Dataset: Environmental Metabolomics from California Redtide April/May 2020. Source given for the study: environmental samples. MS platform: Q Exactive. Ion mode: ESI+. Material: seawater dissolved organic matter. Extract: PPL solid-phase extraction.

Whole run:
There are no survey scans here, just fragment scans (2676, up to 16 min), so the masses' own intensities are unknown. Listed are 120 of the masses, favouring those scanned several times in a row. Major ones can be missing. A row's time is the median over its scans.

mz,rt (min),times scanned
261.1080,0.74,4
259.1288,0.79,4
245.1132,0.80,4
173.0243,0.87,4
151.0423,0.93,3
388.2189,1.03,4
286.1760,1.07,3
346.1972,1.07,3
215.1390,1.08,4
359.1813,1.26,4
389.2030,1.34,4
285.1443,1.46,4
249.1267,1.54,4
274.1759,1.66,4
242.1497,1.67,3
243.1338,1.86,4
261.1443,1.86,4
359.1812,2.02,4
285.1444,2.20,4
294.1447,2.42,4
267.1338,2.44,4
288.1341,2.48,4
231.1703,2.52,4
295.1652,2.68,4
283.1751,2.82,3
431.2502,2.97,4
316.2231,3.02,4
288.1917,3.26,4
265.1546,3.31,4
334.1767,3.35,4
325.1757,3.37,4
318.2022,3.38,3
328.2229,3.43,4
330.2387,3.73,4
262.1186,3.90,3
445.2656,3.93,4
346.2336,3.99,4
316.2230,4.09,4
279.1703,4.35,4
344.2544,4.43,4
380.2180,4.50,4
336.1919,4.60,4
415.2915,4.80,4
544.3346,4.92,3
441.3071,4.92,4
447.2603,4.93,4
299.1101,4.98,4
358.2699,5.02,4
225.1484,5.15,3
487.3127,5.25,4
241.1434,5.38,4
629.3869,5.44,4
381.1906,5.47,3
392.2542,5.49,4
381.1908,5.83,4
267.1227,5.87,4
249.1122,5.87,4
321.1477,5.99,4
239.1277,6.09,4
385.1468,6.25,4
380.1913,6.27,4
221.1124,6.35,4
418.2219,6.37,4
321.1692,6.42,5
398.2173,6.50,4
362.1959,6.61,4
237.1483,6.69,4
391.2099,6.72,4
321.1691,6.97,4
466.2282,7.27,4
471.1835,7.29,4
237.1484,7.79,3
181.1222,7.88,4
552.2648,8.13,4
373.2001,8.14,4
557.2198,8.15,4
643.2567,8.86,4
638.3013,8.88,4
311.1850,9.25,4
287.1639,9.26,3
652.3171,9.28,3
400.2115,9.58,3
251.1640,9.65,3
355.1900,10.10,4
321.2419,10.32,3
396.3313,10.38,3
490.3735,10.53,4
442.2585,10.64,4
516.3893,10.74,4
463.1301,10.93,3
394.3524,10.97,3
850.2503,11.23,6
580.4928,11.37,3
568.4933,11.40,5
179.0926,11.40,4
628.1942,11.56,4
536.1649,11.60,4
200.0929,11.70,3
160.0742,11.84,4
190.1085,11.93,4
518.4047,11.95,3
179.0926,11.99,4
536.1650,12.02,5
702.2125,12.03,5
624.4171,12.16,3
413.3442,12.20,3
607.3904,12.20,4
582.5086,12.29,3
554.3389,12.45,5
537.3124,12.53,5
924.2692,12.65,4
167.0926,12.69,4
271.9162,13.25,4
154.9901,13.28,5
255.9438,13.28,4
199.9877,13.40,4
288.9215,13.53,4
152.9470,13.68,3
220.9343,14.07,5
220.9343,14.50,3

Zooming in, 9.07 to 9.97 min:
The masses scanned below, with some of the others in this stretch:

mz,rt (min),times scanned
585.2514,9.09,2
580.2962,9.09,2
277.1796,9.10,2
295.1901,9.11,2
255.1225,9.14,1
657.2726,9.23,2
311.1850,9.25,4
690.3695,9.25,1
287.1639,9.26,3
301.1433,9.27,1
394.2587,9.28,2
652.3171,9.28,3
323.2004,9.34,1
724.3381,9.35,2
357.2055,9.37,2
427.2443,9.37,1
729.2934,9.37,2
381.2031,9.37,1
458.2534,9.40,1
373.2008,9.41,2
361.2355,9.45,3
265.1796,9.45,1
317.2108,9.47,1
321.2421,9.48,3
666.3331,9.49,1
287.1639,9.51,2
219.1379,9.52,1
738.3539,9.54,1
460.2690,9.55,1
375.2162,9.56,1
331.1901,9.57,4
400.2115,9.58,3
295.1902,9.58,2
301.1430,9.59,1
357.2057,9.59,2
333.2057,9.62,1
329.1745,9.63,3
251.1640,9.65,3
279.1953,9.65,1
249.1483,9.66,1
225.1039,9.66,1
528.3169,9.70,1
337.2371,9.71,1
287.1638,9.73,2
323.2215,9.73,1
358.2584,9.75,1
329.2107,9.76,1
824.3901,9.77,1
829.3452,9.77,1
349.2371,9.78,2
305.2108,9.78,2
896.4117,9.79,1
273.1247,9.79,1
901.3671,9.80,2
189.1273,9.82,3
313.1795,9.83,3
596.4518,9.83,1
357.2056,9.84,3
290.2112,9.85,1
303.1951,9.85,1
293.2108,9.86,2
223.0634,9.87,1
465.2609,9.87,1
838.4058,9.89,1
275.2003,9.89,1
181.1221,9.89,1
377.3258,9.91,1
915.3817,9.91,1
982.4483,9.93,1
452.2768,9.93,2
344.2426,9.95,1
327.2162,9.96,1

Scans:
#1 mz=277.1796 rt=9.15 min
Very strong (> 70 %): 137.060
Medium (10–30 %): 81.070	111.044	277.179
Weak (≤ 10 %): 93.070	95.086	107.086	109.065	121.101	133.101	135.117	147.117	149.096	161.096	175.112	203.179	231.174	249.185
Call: The ion is C17H25O3+. Estimated probability 1.00.
Peaks: 277.179: C17H25O3+ (precursor) | 249.185: C16H25O2+ (loss of CO) | 231.174: C16H23O+ (loss of CH2O2) | 203.179: C15H23+ (loss of C2H2O3) | 175.112: C12H15O+ | 161.096: C11H13O+ | 149.096: C10H13O+ | 147.117: C11H15+ | 137.060: C8H9O2+ | 135.117: C10H15+ | 133.101: C10H13+ | 121.101: C9H13+ | 111.044: C6H7O2+ | 109.065: C7H9O+ | 107.086: C8H11+ | 95.086: C7H11+ | 93.070: C7H9+ | 81.070: C6H9+

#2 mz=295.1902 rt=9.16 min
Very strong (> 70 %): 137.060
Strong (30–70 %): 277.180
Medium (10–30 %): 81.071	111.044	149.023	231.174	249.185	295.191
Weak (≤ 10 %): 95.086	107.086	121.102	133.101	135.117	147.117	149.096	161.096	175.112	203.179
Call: Likely formula C17H26O4 ([M+H]+, ion C17H27O4+). Estimated probability 0.84.
Peaks: 295.191: C17H27O4+ (precursor) | 277.180: C17H25O3+ (loss of H2O) | 249.185: C16H25O2+ (loss of CH2O2) | 231.174: C16H23O+ (loss of CH2O2 + H2O) | 203.179: C15H23+ (loss of C2H4O4) | 175.112: C12H15O+ | 161.096: C11H13O+ | 149.096: C10H13O+ | 149.023: C8H5O3+ | 147.117: C11H15+ | 137.060: C8H9O2+ | 135.117: C10H15+ | 133.101: C10H13+ | 121.102: C9H13+ | 111.044: C6H7O2+ | 107.086: C8H11+ | 95.086: C7H11+ | 81.071: C6H9+

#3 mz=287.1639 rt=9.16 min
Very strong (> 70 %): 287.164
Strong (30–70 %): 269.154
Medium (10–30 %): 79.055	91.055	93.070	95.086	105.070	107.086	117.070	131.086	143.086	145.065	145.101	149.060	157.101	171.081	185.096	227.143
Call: The ion is C18H23O3+. Estimated probability 1.00.
Peaks: 287.164: C18H23O3+ (precursor) | 269.154: C18H21O2+ (loss of H2O) | 227.143: C16H19O+ (loss of C2H4O2) | 185.096: C13H13O+ | 171.081: C12H11O+ | 157.101: C12H13+ | 149.060: C9H9O2+ | 145.101: C11H13+ | 145.065: C10H9O+ | 143.086: C11H11+ | 131.086: C10H11+ | 117.070: C9H9+ | 107.086: C8H11+ | 105.070: C8H9+ | 95.086: C7H11+ | 93.070: C7H9+ | 91.055: C7H7+ | 79.055: C6H7+

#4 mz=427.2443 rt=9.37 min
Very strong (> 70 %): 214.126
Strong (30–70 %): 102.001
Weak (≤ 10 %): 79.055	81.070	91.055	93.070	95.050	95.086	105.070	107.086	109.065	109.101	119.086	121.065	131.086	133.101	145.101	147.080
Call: [2M+H]+ of C11H19NOS, probably Octhilinone, CCCCCCCCn1sccc1=O. This ion alone may not settle the call. Estimated probability 0.74.
Peaks: 214.126: C11H20NOS+ | 102.001: C3H4NOS+ | 81.070: C6H9+

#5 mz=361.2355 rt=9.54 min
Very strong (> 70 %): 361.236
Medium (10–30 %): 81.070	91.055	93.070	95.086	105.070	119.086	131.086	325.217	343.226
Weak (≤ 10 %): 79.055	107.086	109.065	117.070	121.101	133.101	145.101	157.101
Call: The ion is C22H33O4+. Estimated probability 1.00.
Peaks: 361.236: C22H33O4+ (precursor) | 343.226: C22H31O3+ (loss of H2O) | 325.217: C22H29O2+ (loss of 2 H2O) | 157.101: C12H13+ | 145.101: C11H13+ | 133.101: C10H13+ | 131.086: C10H11+ | 121.101: C9H13+ | 119.086: C9H11+ | 117.070: C9H9+ | 109.065: C7H9O+ | 107.086: C8H11+ | 105.070: C8H9+ | 95.086: C7H11+ | 93.070: C7H9+ | 91.055: C7H7+ | 81.070: C6H9+ | 79.055: C6H7+

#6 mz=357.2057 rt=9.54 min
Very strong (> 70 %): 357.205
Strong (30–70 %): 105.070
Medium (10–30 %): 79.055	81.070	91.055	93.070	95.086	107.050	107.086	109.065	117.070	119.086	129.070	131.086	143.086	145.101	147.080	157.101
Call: The ion is C22H29O4+. Estimated probability 0.94.
Peaks: 357.205: C22H29O4+ (precursor) | 157.101: C12H13+ | 147.080: C10H11O+ | 145.101: C11H13+ | 143.086: C11H11+ | 131.086: C10H11+ | 129.070: C10H9+ | 119.086: C9H11+ | 117.070: C9H9+ | 109.065: C7H9O+ | 107.086: C8H11+ | 107.050: C7H7O+ | 105.070: C8H9+ | 95.086: C7H11+ | 93.070: C7H9+ | 91.055: C7H7+ | 81.070: C6H9+ | 79.055: C6H7+

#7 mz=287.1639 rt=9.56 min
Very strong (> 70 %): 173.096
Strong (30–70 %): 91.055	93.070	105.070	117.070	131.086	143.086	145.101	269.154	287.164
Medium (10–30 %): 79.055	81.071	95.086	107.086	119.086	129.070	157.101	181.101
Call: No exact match. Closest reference: Canrenoic acid, CC12CCC(=O)C=C1C=CC1C2CCC2(C)C1CCC2(O)CCC(=O)O ([M+H-H2O]+ 341.2111), shifted by -54.0470 (-C4H6). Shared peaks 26, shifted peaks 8. Ion formula C18H23O3+. The formula is firmer than the structure.
Peaks: 287.164: C18H23O3+ (precursor) | 269.154: C18H21O2+ (loss of H2O) | 181.101: C14H13+ | 173.096: C12H13O+ | 157.101: C12H13+ | 145.101: C11H13+ | 143.086: C11H11+ | 131.086: C10H11+ | 129.070: C10H9+ | 119.086: C9H11+ | 117.070: C9H9+ | 107.086: C8H11+ | 105.070: C8H9+ | 95.086: C7H11+ | 93.070: C7H9+ | 91.055: C7H7+ | 81.071: C6H9+ | 79.055: C6H7+

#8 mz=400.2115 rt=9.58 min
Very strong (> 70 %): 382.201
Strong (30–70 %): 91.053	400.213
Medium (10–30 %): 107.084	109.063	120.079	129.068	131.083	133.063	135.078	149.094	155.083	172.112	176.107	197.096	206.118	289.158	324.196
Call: The ion is C23H30NO5+. Estimated probability 0.99.
Peaks: 400.213: C23H30NO5+ (precursor) | 382.201: C23H28NO4+ (loss of H2O) | 324.196: C21H26NO2+ (loss of C2H4O3) | 289.158: C21H21O+ | 206.118: C12H16NO2+ | 197.096: C14H13O+ | 176.107: C11H14NO+ | 172.112: C12H14N+

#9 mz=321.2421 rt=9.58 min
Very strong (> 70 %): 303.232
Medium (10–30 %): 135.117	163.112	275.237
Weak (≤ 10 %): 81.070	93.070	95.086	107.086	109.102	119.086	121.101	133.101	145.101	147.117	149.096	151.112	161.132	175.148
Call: Likely formula C20H32O3 ([M+H]+, ion C20H33O3+). Estimated probability 0.90.
Peaks: 303.232: C20H31O2+ (loss of H2O) | 275.237: C19H31O+ (loss of CH2O2) | 175.148: C13H19+ | 163.112: C11H15O+ | 161.132: C12H17+ | 151.112: C10H15O+ | 149.096: C10H13O+ | 147.117: C11H15+ | 145.101: C11H13+ | 135.117: C10H15+ | 133.101: C10H13+ | 121.101: C9H13+ | 119.086: C9H11+ | 109.102: C8H13+ | 107.086: C8H11+ | 95.086: C7H11+ | 93.070: C7H9+ | 81.070: C6H9+
Candidates for C20H32O3 [M+H]+, with the chance of each: 12,15-Epoxy-13,14-dimethyloctadeca-12,14,16-trienoic acid, CC=Cc1oc(CCCCCCCCCCC(=O)O)c(C)c1C: 0.42 | 6-Oxocativic acid, CC1=CC(=O)C2C(C)(C)CCCC2(C)C1CCC(C)CC(=O)O: 0.06 | something else: 0.52

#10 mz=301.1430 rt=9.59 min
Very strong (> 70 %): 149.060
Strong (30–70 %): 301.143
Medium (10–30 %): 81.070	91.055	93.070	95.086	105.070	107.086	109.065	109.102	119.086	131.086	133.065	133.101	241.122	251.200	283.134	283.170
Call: The ion is C18H21O4+. Estimated probability 0.98.
Peaks: 301.143: C18H21O4+ (precursor) | 283.134: C18H19O3+ (loss of H2O) | 241.122: C16H17O2+ (loss of C2H4O2) | 149.060: C9H9O2+ | 133.101: C10H13+ | 133.065: C9H9O+ | 131.086: C10H11+ | 119.086: C9H11+ | 109.102: C8H13+ | 109.065: C7H9O+ | 107.086: C8H11+ | 105.070: C8H9+ | 95.086: C7H11+ | 93.070: C7H9+ | 91.055: C7H7+ | 81.070: C6H9+

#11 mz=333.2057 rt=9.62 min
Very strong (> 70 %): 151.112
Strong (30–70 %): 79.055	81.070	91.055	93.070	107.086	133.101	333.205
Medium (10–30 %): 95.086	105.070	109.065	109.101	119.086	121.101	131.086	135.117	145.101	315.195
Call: The ion is C20H29O4+. Estimated probability 1.00.
Peaks: 333.205: C20H29O4+ (precursor) | 315.195: C20H27O3+ (loss of H2O) | 151.112: C10H15O+ | 145.101: C11H13+ | 135.117: C10H15+ | 133.101: C10H13+ | 131.086: C10H11+ | 121.101: C9H13+ | 119.086: C9H11+ | 109.101: C8H13+ | 109.065: C7H9O+ | 107.086: C8H11+ | 105.070: C8H9+ | 95.086: C7H11+ | 93.070: C7H9+ | 91.055: C7H7+ | 81.070: C6H9+ | 79.055: C6H7+

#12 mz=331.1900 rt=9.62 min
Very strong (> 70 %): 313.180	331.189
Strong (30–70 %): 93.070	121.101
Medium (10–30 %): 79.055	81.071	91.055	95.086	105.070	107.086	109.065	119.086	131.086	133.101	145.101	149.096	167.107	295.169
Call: The ion is C20H27O4+. Estimated probability 0.99.
Peaks: 331.189: C20H27O4+ (precursor) | 313.180: C20H25O3+ (loss of H2O) | 167.107: C10H15O2+ | 149.096: C10H13O+ | 145.101: C11H13+ | 133.101: C10H13+ | 131.086: C10H11+ | 121.101: C9H13+ | 119.086: C9H11+ | 109.065: C7H9O+ | 107.086: C8H11+ | 105.070: C8H9+ | 95.086: C7H11+ | 93.070: C7H9+ | 91.055: C7H7+ | 81.071: C6H9+ | 79.055: C6H7+

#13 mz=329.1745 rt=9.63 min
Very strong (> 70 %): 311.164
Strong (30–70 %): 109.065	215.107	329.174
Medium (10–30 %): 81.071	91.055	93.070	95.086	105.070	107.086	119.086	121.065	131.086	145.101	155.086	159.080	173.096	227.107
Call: Likely formula C20H24O4 ([M+H]+, ion C20H25O4+). Estimated probability 0.74.
Peaks: 329.174: C20H25O4+ (precursor) | 311.164: C20H23O3+ (loss of H2O) | 227.107: C15H15O2+ | 215.107: C14H15O2+ | 173.096: C12H13O+ | 159.080: C11H11O+ | 155.086: C12H11+ | 145.101: C11H13+ | 131.086: C10H11+ | 121.065: C8H9O+ | 119.086: C9H11+ | 109.065: C7H9O+ | 107.086: C8H11+ | 105.070: C8H9+ | 95.086: C7H11+ | 93.070: C7H9+ | 91.055: C7H7+ | 81.071: C6H9+
Candidates for C20H24O4 [M+H]+, with the chance of each: Crocetin, CC(C=CC=C(C)C(=O)O)=CC=CC=C(C)C=CC=C(C)C(=O)O: 0.24 | something else: 0.76

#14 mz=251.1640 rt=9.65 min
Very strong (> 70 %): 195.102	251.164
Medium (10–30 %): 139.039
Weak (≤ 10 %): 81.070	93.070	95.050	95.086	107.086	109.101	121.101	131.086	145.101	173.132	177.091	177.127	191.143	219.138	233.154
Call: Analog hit: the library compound | CCCCCCCOC(=O)c1ccccc1C | [M+H]+ | delta +15.9949 | +O. (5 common, 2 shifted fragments) That gives C15H22O3 ([M+H]+). The scaffold is a hypothesis.
Peaks: 251.164: C15H23O3+ (precursor) | 219.138: C14H19O2+ (loss of CH4O) | 195.102: C11H15O3+ (loss of C4H8) | 177.091: C11H13O2+ (loss of C4H10O) | 139.039: C7H7O3+ | 107.086: C8H11+ | 95.086: C7H11+ | 95.050: C6H7O+ | 93.070: C7H9+

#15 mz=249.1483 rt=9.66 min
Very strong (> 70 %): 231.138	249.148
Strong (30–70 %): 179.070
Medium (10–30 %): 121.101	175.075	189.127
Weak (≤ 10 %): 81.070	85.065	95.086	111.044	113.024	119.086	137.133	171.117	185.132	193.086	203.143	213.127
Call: Likely formula C15H20O3 ([M+H]+, ion C15H21O3+). Estimated probability 0.77.
Peaks: 249.148: C15H21O3+ (precursor) | 231.138: C15H19O2+ (loss of H2O) | 213.127: C15H17O+ (loss of 2 H2O) | 203.143: C14H19O+ (loss of CH2O2) | 193.086: C11H13O3+ (loss of C4H8) | 189.127: C13H17O+ (loss of C2H4O2) | 185.132: C14H17+ (loss of CH2O2 + H2O) | 179.070: C10H11O3+ (loss of C5H10) | 175.075: C11H11O2+ (loss of C4H10O) | 171.117: C13H15+ (loss of C2H6O3) | 137.133: C10H17+ | 121.101: C9H13+ | 119.086: C9H11+ | 113.024: C5H5O3+ | 111.044: C6H7O2+ | 95.086: C7H11+ | 85.065: C5H9O+ | 81.070: C6H9+

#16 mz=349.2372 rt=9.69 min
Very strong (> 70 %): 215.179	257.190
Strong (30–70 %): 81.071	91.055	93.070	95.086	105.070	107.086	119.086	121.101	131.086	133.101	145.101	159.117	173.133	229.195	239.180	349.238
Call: The ion is C21H33O4+. Estimated probability 1.00.
Peaks: 349.238: C21H33O4+ (precursor) | 257.190: C18H25O+ (loss of C3H8O3) | 239.180: C18H23+ | 229.195: C17H25+ | 215.179: C16H23+ | 173.133: C13H17+ | 159.117: C12H15+ | 145.101: C11H13+ | 133.101: C10H13+ | 131.086: C10H11+ | 121.101: C9H13+ | 119.086: C9H11+ | 107.086: C8H11+ | 105.070: C8H9+ | 95.086: C7H11+ | 93.070: C7H9+ | 91.055: C7H7+ | 81.071: C6H9+

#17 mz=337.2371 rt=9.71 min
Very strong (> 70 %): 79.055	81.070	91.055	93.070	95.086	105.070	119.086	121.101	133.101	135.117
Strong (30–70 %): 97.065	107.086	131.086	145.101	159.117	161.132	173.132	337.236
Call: The ion is C20H33O4+. Estimated probability 1.00.
Peaks: 337.236: C20H33O4+ (precursor) | 173.132: C13H17+ | 161.132: C12H17+ | 159.117: C12H15+ | 145.101: C11H13+ | 135.117: C10H15+ | 133.101: C10H13+ | 131.086: C10H11+ | 121.101: C9H13+ | 119.086: C9H11+ | 107.086: C8H11+ | 105.070: C8H9+ | 97.065: C6H9O+ | 95.086: C7H11+ | 93.070: C7H9+ | 91.055: C7H7+ | 81.070: C6H9+ | 79.055: C6H7+

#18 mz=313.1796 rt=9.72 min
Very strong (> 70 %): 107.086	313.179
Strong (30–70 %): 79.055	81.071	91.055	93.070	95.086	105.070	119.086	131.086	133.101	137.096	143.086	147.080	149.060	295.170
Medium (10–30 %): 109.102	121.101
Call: The ion is C20H25O3+. Estimated probability 1.00.
Peaks: 313.179: C20H25O3+ (precursor) | 295.170: C20H23O2+ (loss of H2O) | 149.060: C9H9O2+ | 147.080: C10H11O+ | 143.086: C11H11+ | 137.096: C9H13O+ | 133.101: C10H13+ | 131.086: C10H11+ | 121.101: C9H13+ | 119.086: C9H11+ | 109.102: C8H13+ | 107.086: C8H11+ | 105.070: C8H9+ | 95.086: C7H11+ | 93.070: C7H9+ | 91.055: C7H7+ | 81.071: C6H9+ | 79.055: C6H7+

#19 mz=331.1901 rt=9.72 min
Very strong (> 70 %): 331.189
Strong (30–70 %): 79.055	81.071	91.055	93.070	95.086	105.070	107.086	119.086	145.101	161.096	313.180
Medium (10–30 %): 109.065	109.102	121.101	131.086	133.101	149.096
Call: Level 3: related to the [M+H]+ ion of 4-Androsten-11beta-ol-3,17-dione, CC12CC(O)C3C(CCC4=CC(=O)CCC43C)C1CCC2=O, with +CO (+27.9949 Da). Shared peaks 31, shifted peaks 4. That gives C20H26O4 ([M+H]+). The formula is firmer than the structure.
Peaks: 331.189: C20H27O4+ (precursor) | 161.096: C11H13O+ | 149.096: C10H13O+ | 145.101: C11H13+ | 133.101: C10H13+ | 131.086: C10H11+ | 121.101: C9H13+ | 119.086: C9H11+ | 109.102: C8H13+ | 109.065: C7H9O+ | 107.086: C8H11+ | 105.070: C8H9+ | 95.086: C7H11+ | 93.070: C7H9+ | 91.055: C7H7+ | 81.071: C6H9+ | 79.055: C6H7+

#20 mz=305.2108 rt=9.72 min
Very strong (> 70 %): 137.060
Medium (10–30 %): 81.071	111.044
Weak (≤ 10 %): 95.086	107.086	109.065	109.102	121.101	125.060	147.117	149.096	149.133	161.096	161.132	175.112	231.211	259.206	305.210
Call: The ion is C19H29O3+. Estimated probability 0.98.
Peaks: 305.210: C19H29O3+ (precursor) | 259.206: C18H27O+ (loss of CH2O2) | 231.211: C17H27+ (loss of C2H2O3) | 175.112: C12H15O+ | 161.132: C12H17+ | 161.096: C11H13O+ | 147.117: C11H15+ | 137.060: C8H9O2+ | 125.060: C7H9O2+ | 121.101: C9H13+ | 111.044: C6H7O2+ | 109.102: C8H13+ | 109.065: C7H9O+ | 107.086: C8H11+ | 95.086: C7H11+ | 81.071: C6H9+

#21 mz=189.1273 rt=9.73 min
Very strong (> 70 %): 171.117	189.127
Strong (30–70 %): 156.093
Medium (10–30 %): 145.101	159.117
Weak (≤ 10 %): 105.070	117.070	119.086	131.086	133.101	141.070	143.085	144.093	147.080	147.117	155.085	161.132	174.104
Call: The ion is C13H17O+. Estimated probability 1.00.
Peaks: 189.127: C13H17O+ (precursor) | 171.117: C13H15+ (loss of H2O) | 159.117: C12H15+ (loss of CH2O) | 156.093: C12H12+• | 147.117: C11H15+ (loss of C2H2O) | 147.080: C10H11O+ (loss of C3H6) | 145.101: C11H13+ (loss of C2H4O) | 143.085: C11H11+ (loss of C2H6O) | 119.086: C9H11+ (loss of C4H6O)

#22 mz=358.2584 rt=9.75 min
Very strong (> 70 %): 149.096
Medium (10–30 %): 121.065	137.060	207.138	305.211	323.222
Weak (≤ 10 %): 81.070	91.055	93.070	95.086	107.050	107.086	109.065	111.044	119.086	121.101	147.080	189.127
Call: The ion is C19H36NO5+. This scan alone may not settle the call. Estimated probability 0.94.
Peaks: 323.222: C19H31O4+ (loss of H2O + NH3) | 305.211: C19H29O3+ (loss of 2 H2O + NH3) | 149.096: C10H13O+ | 147.080: C10H11O+ | 137.060: C8H9O2+ | 121.065: C8H9O+ | 95.086: C7H11+ | 93.070: C7H9+ | 81.070: C6H9+

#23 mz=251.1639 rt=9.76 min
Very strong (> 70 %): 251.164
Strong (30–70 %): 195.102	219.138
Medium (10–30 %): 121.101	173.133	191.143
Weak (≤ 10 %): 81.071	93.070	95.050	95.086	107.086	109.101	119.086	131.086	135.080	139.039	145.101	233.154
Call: Likely formula C15H22O3 ([M+H]+, ion C15H23O3+). Estimated probability 0.95.
Peaks: 251.164: C15H23O3+ (precursor) | 233.154: C15H21O2+ (loss of H2O) | 219.138: C14H19O2+ (loss of CH4O) | 195.102: C11H15O3+ (loss of C4H8) | 191.143: C13H19O+ (loss of C2H4O2) | 173.133: C13H17+ (loss of C2H6O3) | 145.101: C11H13+ | 139.039: C7H7O3+ | 135.080: C9H11O+ | 131.086: C10H11+ | 121.101: C9H13+ | 119.086: C9H11+ | 109.101: C8H13+ | 107.086: C8H11+ | 95.086: C7H11+ | 95.050: C6H7O+ | 93.070: C7H9+ | 81.071: C6H9+

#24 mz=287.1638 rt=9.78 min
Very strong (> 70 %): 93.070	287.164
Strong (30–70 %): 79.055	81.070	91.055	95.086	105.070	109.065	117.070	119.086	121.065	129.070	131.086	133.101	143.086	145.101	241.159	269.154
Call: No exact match. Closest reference: 9-hydroxy-1,4a-dimethyl-7-propan-2-yl-2,3,4,9,10,10a-hexahydrophenanthrene-1-carboxylic acid, CC(C)c1ccc2c(c1)C(O)CC1C(C)(C(=O)O)CCCC21C ([M+H]+ 317.2111), shifted by -30.0470 (-C2H6). 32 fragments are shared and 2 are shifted. Formula C18H22O3, [M+H]+. The scaffold is a hypothesis.
Peaks: 287.164: C18H23O3+ (precursor) | 145.101: C11H13+ | 143.086: C11H11+ | 133.101: C10H13+ | 131.086: C10H11+ | 129.070: C10H9+ | 121.065: C8H9O+ | 119.086: C9H11+ | 117.070: C9H9+ | 105.070: C8H9+ | 95.086: C7H11+ | 93.070: C7H9+ | 91.055: C7H7+ | 81.070: C6H9+ | 79.055: C6H7+

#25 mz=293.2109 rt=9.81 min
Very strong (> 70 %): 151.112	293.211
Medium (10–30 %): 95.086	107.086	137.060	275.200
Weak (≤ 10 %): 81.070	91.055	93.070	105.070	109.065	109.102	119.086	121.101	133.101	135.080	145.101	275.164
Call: The ion is C18H29O3+. Estimated probability 1.00.
Peaks: 293.211: C18H29O3+ (precursor) | 151.112: C10H15O+ | 145.101: C11H13+ | 137.060: C8H9O2+ | 135.080: C9H11O+ | 133.101: C10H13+ | 121.101: C9H13+ | 119.086: C9H11+ | 109.102: C8H13+ | 109.065: C7H9O+ | 107.086: C8H11+ | 105.070: C8H9+ | 95.086: C7H11+ | 93.070: C7H9+ | 91.055: C7H7+ | 81.070: C6H9+

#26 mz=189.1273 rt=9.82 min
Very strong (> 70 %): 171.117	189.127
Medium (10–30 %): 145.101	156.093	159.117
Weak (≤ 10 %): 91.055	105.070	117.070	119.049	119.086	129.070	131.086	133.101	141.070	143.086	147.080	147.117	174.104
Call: The ion is C13H17O+. Estimated probability 1.00.
Peaks: 189.127: C13H17O+ (precursor) | 171.117: C13H15+ (loss of H2O) | 159.117: C12H15+ (loss of CH2O) | 156.093: C12H12+• | 147.117: C11H15+ (loss of C2H2O) | 147.080: C10H11O+ (loss of C3H6) | 145.101: C11H13+ (loss of C2H4O) | 143.086: C11H11+ (loss of C2H6O) | 133.101: C10H13+ (loss of C3H4O) | 119.086: C9H11+ (loss of C4H6O) | 119.049: C8H7O+ (loss of C5H10) | 105.070: C8H9+ (loss of C5H8O)

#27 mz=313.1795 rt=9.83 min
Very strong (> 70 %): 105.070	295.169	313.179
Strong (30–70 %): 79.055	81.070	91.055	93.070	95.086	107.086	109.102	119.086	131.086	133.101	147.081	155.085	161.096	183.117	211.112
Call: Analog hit: norethindrone | C#CC1(O)CCC2C3CC=C4CC(=O)CCC4C3CCC21C | [M+H]+ | delta +13.9793 | +O -H2. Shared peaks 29, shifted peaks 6. That gives C20H24O3 ([M+H]+). Treat the relationship as a lead only.
Peaks: 313.179: C20H25O3+ (precursor) | 295.169: C20H23O2+ (loss of H2O) | 183.117: C14H15+ | 161.096: C11H13O+ | 155.085: C12H11+ | 147.081: C10H11O+ | 133.101: C10H13+ | 131.086: C10H11+ | 119.086: C9H11+ | 109.102: C8H13+ | 107.086: C8H11+ | 105.070: C8H9+ | 95.086: C7H11+ | 93.070: C7H9+ | 91.055: C7H7+ | 81.070: C6H9+ | 79.055: C6H7+

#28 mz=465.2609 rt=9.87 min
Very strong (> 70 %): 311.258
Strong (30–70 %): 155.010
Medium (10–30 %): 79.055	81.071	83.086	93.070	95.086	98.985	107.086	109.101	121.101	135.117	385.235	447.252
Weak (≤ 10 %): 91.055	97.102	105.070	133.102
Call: Tentatively the lipid LPG 16:1 (C22H43O9P, [M+H-H2O]+). This ion alone may not settle the call. Estimated probability 0.51.
Peaks: 447.252: C22H40O7P+ (loss of H2O) | 385.235: C17H38O7P+ (loss of C5H4O) | 311.258: C19H35O3+ | 155.010: C3H8O5P+ | 135.117: C10H15+ | 133.102: C10H13+ | 121.101: C9H13+ | 109.101: C8H13+ | 107.086: C8H11+ | 105.070: C8H9+ | 98.985: H4O4P+ | 97.102: C7H13+ | 95.086: C7H11+ | 93.070: C7H9+ | 91.055: C7H7+ | 83.086: C6H11+ | 81.071: C6H9+ | 79.055: C6H7+

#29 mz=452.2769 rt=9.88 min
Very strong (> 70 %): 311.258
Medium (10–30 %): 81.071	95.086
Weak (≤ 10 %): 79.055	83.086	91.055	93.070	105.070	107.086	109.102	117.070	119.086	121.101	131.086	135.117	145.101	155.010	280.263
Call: [M+H]+ of LPE 16:1, C21H42NO7P (rule-based lipid annotation).
Peaks: 311.258: C19H35O3+ | 280.263: C18H34NO+ | 155.010: C3H8O5P+ | 145.101: C11H13+ | 135.117: C10H15+ | 131.086: C10H11+ | 121.101: C9H13+ | 119.086: C9H11+ | 117.070: C9H9+ | 109.102: C8H13+ | 107.086: C8H11+ | 105.070: C8H9+ | 95.086: C7H11+ | 93.070: C7H9+ | 91.055: C7H7+ | 83.086: C6H11+ | 81.071: C6H9+ | 79.055: C6H7+

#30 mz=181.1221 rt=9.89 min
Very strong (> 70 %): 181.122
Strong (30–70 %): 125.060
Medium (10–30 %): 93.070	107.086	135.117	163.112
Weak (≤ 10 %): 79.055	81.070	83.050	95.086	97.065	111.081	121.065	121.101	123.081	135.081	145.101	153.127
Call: The ion is C11H17O2+. Estimated probability 1.00.
Peaks: 181.122: C11H17O2+ (precursor) | 163.112: C11H15O+ (loss of H2O) | 153.127: C10H17O+ (loss of CO) | 145.101: C11H13+ (loss of 2 H2O) | 135.117: C10H15+ (loss of CH2O2) | 135.081: C9H11O+ (loss of C2H6O) | 125.060: C7H9O2+ (loss of C4H8) | 123.081: C8H11O+ (loss of C3H6O) | 121.101: C9H13+ (loss of C2H4O2) | 121.065: C8H9O+ (loss of C3H8O) | 111.081: C7H11O+ (loss of C4H6O) | 107.086: C8H11+ (loss of C3H6O2) | 97.065: C6H9O+ (loss of C5H8O) | 95.086: C7H11+ (loss of C4H6O2) | 93.070: C7H9+ (loss of C4H8O2) | 83.050: C5H7O+ (loss of C6H10O) | 81.070: C6H9+ | 79.055: C6H7+

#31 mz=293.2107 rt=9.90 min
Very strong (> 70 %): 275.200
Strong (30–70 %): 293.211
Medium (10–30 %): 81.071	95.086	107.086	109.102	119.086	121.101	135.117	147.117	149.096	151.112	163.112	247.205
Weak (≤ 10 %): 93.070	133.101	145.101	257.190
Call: The ion is C18H29O3+. Estimated probability 0.99.
Peaks: 293.211: C18H29O3+ (precursor) | 275.200: C18H27O2+ (loss of H2O) | 257.190: C18H25O+ (loss of 2 H2O) | 247.205: C17H27O+ (loss of CH2O2) | 163.112: C11H15O+ | 151.112: C10H15O+ | 149.096: C10H13O+ | 147.117: C11H15+ | 145.101: C11H13+ | 135.117: C10H15+ | 133.101: C10H13+ | 121.101: C9H13+ | 119.086: C9H11+ | 109.102: C8H13+ | 107.086: C8H11+ | 95.086: C7H11+ | 93.070: C7H9+

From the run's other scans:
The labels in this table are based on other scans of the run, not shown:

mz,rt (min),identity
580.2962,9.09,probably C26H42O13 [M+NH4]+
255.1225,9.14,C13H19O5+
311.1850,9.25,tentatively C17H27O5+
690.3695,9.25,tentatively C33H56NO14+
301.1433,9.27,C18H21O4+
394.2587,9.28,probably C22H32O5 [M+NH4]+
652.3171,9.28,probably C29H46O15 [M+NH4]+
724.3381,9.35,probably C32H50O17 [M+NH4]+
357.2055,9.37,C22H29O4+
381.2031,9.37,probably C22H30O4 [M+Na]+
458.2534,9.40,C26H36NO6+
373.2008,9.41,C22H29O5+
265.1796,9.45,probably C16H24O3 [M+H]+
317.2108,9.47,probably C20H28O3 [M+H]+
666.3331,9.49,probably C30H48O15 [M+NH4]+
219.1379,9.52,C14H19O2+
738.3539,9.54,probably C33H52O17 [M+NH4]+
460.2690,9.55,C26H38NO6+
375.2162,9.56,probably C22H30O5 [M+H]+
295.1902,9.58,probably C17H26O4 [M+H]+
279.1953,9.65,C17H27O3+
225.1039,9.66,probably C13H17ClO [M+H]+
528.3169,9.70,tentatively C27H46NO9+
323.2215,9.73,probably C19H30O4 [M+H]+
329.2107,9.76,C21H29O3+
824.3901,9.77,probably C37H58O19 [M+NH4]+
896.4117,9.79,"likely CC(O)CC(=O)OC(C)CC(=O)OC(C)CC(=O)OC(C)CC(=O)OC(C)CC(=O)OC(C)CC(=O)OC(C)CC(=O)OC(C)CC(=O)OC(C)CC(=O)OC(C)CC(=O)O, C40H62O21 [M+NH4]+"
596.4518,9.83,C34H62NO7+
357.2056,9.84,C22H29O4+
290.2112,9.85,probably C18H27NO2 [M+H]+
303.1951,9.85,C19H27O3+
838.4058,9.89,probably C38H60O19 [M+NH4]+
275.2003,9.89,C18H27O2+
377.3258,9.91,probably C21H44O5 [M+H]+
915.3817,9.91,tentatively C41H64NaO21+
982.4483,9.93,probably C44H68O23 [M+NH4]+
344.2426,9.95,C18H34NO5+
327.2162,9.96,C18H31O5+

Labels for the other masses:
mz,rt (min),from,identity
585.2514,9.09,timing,probably [M+Na]+ of the molecule that gives 580.2962 (C26H42O13)
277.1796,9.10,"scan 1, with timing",probably [M+H-H2O]+ of the molecule that gives 295.1901 (C17H26O4)
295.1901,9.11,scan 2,probably C17H26O4 [M+H]+
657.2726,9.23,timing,probably [M+Na]+ of the molecule that gives 652.3171 (C29H46O15)
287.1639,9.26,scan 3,C18H23O3+
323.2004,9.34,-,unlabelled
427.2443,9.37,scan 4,"likely Octhilinone, C11H19NOS [2M+H]+, usually a lab contaminant"
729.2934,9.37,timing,probably [M+Na]+ of the molecule that gives 724.3381 (C32H50O17)
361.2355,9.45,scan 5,C22H33O4+
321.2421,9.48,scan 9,probably C20H32O3 [M+H]+
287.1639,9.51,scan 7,C18H23O3+
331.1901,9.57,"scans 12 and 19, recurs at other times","probably C20H26O4 [M+H]+ (perhaps background, or a peak's tail)"
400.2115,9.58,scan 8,C23H30NO5+
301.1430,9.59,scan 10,C18H21O4+
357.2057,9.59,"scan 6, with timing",probably [M+H-H2O]+ of the molecule that gives 375.2162 (C22H30O5)
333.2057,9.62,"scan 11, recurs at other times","C20H29O4+ (perhaps background, or a peak's tail)"
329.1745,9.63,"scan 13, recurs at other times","probably C20H24O4 [M+H]+ (perhaps background, or a peak's tail)"
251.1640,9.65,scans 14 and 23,probably C15H22O3 [M+H]+
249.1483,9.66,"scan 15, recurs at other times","probably C15H20O3 [M+H]+ (perhaps background, or a peak's tail)"
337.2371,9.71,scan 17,C20H33O4+
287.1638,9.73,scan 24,probably C18H22O3 [M+H]+
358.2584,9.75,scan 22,probably C19H36NO5+
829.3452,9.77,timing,probably [M+Na]+ of the molecule that gives 824.3901 (C37H58O19)
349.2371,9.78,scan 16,C21H33O4+
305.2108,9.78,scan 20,C19H29O3+
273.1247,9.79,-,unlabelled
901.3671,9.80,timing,probably [M+Na]+ of the molecule that gives 896.4117 (C40H62O21)
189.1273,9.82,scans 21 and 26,C13H17O+
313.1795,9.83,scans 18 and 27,probably C20H24O3 [M+H]+
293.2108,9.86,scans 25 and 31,C18H29O3+
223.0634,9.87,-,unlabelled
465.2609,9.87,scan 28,"tentatively LPG 16:1, C22H43O9P [M+H-H2O]+"
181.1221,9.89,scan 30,C11H17O2+
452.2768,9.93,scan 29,"LPE 16:1, C21H42NO7P [M+H]+"

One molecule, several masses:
- At 9.09 min, 2 masses probably come from one molecule, C26H42O13: 580.2962 [M+NH4]+ and 585.2514 [M+Na]+.
- At 9.11 min, 2 masses probably come from one molecule, C17H26O4: 295.1901 [M+H]+ and 277.1796 [M+H-H2O]+.
- At 9.28 min, 2 masses probably come from one molecule, C29H46O15: 652.3171 [M+NH4]+ and 657.2726 [M+Na]+.
- At 9.35 min, 2 masses probably come from one molecule, C32H50O17: 724.3381 [M+NH4]+ and 729.2934 [M+Na]+.
- At 9.56 min, 2 masses probably come from one molecule, C22H30O5: 375.2162 [M+H]+ and 357.2057 [M+H-H2O]+.
- At 9.77 min, 2 masses probably come from one molecule, C37H58O19: 824.3901 [M+NH4]+ and 829.3452 [M+Na]+.
- At 9.79 min, 2 masses probably come from one molecule, likely CC(O)CC(=O)OC(C)CC(=O)OC(C)CC(=O)OC(C)CC(=O)OC(C)CC(=O)OC(C)CC(=O)OC(C)CC(=O)OC(C)CC(=O)OC(C)CC(=O)OC(C)CC(=O)O (C40H62O21): 896.4117 [M+NH4]+ and 901.3671 [M+Na]+.